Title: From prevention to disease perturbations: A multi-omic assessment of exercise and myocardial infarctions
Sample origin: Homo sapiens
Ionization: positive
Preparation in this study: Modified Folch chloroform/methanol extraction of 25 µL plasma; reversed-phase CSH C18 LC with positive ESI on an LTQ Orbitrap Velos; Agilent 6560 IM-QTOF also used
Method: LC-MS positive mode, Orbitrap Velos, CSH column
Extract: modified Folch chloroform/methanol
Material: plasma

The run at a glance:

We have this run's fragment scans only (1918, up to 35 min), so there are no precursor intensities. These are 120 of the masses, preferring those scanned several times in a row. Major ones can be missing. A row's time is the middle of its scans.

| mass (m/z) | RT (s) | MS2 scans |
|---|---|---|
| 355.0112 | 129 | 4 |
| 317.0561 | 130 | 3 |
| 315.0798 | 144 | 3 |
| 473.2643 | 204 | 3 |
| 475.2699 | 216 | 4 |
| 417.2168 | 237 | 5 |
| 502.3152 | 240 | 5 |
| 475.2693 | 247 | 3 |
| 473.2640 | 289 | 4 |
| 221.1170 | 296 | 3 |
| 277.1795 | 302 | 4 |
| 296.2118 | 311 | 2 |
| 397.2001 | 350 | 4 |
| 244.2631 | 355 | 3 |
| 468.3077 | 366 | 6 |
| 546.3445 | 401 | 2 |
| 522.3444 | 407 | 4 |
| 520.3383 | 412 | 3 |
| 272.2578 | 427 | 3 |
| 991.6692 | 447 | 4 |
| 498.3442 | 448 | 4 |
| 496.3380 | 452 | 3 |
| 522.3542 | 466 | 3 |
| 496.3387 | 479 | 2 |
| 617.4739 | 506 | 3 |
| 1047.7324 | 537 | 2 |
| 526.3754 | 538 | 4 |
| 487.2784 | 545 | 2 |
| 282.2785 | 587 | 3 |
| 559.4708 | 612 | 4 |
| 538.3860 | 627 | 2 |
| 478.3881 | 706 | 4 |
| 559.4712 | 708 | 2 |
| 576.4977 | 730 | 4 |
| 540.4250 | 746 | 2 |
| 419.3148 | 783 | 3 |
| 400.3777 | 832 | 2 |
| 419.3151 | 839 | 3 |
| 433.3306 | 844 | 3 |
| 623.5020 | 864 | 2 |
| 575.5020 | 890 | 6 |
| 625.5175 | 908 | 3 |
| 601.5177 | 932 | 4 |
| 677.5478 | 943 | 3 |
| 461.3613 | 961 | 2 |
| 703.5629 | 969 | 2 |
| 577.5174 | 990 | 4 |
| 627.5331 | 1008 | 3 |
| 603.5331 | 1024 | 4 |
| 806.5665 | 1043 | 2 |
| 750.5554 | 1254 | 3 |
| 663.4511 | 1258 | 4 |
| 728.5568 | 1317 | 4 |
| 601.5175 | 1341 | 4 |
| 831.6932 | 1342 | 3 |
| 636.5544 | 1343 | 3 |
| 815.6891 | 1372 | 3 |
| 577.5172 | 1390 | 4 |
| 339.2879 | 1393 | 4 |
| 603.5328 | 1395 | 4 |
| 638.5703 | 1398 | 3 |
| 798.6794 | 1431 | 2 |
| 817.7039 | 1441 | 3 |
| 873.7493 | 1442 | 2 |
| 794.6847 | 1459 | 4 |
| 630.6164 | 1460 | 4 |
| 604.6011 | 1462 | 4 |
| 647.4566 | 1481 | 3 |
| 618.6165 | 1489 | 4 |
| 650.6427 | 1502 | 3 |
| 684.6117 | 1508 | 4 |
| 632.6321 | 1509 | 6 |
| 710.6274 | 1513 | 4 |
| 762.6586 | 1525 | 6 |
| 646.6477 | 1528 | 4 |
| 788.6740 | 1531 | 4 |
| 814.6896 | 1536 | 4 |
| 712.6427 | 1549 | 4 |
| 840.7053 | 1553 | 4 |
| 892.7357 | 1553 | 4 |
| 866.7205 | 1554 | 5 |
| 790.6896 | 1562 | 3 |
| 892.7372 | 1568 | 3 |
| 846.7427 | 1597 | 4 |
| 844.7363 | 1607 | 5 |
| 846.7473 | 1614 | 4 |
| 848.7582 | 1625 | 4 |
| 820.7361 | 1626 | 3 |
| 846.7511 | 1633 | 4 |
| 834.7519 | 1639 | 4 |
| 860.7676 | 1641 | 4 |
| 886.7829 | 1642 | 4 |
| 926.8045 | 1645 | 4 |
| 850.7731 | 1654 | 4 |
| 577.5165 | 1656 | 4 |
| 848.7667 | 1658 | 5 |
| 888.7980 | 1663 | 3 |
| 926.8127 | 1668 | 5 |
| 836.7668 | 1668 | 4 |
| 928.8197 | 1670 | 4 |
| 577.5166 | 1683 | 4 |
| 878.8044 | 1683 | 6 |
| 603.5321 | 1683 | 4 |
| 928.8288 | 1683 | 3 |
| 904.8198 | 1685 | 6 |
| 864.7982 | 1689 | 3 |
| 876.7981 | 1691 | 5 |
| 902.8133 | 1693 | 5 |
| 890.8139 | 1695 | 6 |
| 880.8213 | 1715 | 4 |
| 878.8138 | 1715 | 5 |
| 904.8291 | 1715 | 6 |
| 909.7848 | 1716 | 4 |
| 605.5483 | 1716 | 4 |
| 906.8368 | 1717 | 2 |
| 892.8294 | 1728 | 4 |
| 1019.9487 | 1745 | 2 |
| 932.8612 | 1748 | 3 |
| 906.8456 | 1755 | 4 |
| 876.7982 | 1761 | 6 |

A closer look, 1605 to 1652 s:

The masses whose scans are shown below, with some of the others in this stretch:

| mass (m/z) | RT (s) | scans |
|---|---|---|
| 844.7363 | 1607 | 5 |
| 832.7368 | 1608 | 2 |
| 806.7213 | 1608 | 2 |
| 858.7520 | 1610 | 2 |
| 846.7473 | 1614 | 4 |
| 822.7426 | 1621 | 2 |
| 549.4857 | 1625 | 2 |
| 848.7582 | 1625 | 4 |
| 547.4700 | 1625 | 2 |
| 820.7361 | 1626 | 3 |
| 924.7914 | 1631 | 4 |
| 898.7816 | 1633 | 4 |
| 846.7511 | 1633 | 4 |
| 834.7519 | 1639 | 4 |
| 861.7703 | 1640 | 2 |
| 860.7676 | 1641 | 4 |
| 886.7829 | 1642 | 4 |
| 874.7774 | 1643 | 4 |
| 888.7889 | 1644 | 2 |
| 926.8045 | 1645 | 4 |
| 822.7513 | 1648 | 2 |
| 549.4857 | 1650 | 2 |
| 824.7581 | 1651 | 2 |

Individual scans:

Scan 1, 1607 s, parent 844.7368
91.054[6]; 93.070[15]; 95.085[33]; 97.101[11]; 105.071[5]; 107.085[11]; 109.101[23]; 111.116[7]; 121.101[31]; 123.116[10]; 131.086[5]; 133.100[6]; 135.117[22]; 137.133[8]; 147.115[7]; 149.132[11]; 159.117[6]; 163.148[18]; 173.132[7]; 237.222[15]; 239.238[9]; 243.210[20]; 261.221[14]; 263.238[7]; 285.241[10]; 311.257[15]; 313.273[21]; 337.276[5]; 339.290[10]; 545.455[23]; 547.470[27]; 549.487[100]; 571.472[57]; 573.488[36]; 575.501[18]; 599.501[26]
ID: [M+NH4]+ of TG 50:4, C53H94O6 (rule-based lipid annotation).

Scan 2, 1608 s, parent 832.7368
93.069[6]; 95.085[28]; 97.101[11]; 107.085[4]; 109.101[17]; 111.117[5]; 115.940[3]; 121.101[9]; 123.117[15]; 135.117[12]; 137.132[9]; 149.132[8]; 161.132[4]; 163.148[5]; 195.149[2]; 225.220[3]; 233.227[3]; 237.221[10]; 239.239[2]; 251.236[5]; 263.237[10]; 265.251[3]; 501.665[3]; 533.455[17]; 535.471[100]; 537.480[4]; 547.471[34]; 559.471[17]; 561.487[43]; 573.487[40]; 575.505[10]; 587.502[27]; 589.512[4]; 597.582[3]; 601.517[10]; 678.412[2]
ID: Lipid: TG 49:3 (C52H94O6, [M+NH4]+).

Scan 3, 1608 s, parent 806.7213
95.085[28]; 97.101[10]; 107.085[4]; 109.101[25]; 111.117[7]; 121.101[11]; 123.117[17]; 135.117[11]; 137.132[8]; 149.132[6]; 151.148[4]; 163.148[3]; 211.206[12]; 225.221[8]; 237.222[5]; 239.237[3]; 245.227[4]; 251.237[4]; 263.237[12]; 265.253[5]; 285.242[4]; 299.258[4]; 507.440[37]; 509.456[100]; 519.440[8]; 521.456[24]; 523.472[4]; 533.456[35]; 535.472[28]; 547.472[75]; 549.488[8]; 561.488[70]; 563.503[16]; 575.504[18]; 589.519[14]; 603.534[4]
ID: Level 3: TG 47:2 | C50H92O6 | [M+NH4]+.

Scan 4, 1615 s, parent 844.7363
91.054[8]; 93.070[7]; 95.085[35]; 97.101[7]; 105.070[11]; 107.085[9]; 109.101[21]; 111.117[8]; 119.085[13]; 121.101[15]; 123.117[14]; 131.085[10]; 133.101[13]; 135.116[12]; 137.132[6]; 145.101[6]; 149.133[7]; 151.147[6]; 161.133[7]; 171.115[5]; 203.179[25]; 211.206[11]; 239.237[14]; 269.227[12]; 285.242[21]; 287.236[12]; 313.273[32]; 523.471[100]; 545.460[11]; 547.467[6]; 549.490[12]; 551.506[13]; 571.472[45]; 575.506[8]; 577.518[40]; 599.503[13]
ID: triacylglycerol; TG 50:4; C53H94O6; [M+NH4]+.

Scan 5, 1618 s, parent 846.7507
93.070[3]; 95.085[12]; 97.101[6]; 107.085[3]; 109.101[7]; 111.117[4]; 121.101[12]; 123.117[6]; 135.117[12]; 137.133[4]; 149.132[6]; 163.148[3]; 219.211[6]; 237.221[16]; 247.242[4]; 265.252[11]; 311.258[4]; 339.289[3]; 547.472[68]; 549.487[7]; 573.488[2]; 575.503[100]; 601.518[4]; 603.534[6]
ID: triacylglycerol; TG 50:3; C53H96O6; [M+NH4]+.

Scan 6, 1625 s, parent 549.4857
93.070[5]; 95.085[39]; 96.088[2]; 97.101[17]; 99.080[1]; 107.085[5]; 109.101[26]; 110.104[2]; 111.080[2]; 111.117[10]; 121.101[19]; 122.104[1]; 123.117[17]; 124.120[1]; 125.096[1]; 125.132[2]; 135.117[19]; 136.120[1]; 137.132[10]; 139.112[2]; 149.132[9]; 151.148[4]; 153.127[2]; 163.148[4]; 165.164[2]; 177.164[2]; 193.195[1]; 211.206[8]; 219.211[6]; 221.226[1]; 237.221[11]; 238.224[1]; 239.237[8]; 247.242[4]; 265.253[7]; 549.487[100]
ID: Ion formula C35H65O4+; adduct and structure open. (p = 0.99) Likely class: Glycerolipids.

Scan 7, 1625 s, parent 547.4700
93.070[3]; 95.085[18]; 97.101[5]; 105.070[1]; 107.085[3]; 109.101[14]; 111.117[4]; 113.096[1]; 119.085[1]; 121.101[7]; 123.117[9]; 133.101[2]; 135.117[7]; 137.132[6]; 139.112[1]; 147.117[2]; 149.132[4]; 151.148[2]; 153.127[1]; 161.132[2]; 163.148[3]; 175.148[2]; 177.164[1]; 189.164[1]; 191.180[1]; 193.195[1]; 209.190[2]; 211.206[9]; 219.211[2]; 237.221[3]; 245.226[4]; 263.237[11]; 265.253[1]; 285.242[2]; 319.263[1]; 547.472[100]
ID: Ion formula C35H63O4+; adduct and structure open. (p = 0.97) Likely class: Glycerolipids.

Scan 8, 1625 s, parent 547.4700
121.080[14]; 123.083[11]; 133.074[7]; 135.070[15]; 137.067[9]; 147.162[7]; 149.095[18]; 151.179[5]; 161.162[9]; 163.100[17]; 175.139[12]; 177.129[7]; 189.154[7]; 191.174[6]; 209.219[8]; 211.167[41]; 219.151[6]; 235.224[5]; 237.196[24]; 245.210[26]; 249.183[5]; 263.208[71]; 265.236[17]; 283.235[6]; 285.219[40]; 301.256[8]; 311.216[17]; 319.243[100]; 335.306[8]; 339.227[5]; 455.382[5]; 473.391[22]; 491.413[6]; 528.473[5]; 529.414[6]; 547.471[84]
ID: Ion formula C35H63O4+; adduct and structure open. This scan alone may not settle the call. Much of the strong signal is not assigned to this ion.

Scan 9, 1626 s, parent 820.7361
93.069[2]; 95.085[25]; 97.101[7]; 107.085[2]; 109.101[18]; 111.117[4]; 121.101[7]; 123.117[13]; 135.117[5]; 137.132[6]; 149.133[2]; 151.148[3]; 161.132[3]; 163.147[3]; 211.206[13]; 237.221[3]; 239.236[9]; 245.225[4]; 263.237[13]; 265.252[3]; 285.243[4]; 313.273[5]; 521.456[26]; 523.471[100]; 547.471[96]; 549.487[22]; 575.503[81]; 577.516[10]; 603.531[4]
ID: triacylglycerol; TG 48:2; C51H94O6; [M+NH4]+.

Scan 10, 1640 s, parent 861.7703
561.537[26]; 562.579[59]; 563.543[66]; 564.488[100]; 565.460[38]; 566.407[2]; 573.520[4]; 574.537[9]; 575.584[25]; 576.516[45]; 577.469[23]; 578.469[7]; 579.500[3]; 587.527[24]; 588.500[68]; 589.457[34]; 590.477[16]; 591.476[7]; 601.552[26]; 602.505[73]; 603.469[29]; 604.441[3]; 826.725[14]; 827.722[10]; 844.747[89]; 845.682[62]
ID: Losses from the precursor: NH3 to 844.747. Ion formula C54H102NO6+; adduct and structure open. The selected precursor is its M+1 isotope peak.

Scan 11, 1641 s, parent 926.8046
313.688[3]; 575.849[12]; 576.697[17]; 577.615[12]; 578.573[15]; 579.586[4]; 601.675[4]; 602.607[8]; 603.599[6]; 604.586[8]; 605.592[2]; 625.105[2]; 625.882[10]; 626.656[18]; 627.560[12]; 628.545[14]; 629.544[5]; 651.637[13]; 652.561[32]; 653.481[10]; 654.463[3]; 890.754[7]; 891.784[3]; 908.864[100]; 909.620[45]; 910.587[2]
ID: Best ion formula, uncertain: C59H106NO6+. The selected precursor is its M+2 isotope peak.

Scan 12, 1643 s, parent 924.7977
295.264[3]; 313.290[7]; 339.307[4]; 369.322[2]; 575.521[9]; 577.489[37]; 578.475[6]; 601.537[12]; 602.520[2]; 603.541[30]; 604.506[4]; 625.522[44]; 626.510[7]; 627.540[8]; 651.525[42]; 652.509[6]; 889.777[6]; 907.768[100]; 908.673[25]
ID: Ion formula C59H106NO6+; adduct and structure open.

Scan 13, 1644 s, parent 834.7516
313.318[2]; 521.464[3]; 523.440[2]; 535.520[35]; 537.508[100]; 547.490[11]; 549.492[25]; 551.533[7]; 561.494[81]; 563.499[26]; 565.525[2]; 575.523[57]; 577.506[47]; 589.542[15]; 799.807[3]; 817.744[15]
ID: Ion formula C52H100NO6+; adduct and structure open.

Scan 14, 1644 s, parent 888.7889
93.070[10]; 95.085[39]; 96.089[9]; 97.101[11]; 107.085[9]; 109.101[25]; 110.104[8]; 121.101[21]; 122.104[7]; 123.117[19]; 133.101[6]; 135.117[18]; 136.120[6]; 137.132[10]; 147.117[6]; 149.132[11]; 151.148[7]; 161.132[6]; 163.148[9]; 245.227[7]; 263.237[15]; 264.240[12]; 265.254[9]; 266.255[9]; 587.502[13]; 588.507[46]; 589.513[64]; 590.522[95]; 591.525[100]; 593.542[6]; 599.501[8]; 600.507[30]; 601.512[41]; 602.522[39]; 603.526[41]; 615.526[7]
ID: Ion formula C56H104NO6+; adduct and structure open. The selected precursor is its M+2 isotope peak.

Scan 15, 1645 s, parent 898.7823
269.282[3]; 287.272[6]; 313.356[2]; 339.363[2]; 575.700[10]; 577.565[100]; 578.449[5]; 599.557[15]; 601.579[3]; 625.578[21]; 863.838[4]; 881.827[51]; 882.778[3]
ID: Best ion formula, uncertain: C57H104NO6+. This scan alone may not settle the call.

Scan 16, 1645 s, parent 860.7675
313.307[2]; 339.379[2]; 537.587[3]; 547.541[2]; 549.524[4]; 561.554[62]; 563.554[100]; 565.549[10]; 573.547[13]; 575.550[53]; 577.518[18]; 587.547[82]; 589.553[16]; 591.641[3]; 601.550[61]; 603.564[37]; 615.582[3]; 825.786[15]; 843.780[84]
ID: Best ion formula, uncertain: C54H102NO6+. This scan alone may not settle the call.

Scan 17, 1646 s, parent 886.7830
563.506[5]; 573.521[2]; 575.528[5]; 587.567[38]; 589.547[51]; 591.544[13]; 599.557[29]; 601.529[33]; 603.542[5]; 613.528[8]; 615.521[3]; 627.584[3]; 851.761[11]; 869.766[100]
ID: Ion formula C56H104NO6+; adduct and structure open.

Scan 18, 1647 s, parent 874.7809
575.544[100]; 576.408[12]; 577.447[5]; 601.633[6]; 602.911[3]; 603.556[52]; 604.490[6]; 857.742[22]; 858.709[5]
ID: Best ion formula, uncertain: C55H104NO6+. This scan alone may not settle the call.

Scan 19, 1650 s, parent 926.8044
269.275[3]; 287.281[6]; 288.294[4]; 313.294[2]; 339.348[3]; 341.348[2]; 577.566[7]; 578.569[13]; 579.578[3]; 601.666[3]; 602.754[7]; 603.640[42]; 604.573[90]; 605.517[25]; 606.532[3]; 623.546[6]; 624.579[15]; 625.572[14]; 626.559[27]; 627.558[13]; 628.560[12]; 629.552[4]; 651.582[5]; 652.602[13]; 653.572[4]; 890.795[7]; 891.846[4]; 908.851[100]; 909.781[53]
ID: Losses from the precursor: NH3 to 909.781. Best ion formula, uncertain: C59H106NO6+. The selected precursor is its M+2 isotope peak.

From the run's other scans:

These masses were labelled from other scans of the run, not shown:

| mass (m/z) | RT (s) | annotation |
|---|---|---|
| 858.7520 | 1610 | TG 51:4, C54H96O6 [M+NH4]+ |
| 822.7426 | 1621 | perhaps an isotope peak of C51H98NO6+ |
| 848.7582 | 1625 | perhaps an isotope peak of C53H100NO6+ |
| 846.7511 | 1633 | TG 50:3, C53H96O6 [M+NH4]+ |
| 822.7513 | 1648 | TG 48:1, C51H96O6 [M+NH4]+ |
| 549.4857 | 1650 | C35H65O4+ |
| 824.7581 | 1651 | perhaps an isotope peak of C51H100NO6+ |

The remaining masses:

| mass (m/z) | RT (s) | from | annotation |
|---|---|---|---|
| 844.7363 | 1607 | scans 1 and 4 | TG 50:4, C53H94O6 [M+NH4]+ |
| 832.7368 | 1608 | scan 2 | TG 49:3, C52H94O6 [M+NH4]+ |
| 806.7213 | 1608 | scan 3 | TG 47:2, C50H92O6 [M+NH4]+ |
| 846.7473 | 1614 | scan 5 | TG 50:3, C53H96O6 [M+NH4]+ |
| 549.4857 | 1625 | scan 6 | C35H65O4+ |
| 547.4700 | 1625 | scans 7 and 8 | C35H63O4+ |
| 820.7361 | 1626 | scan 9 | TG 48:2, C51H94O6 [M+NH4]+ |
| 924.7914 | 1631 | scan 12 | probably C59H106NO6+ |
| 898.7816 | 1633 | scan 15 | tentatively C57H104NO6+ |
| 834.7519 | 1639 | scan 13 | probably C52H100NO6+ |
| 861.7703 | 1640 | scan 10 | perhaps an isotope peak of C54H102NO6+ |
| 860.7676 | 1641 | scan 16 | tentatively C54H102NO6+ |
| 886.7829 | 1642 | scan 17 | probably C56H104NO6+ |
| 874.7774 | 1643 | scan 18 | tentatively C55H104NO6+ |
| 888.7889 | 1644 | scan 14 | perhaps an isotope peak of C56H104NO6+ |
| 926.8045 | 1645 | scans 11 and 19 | perhaps an isotope peak of C59H106NO6+ |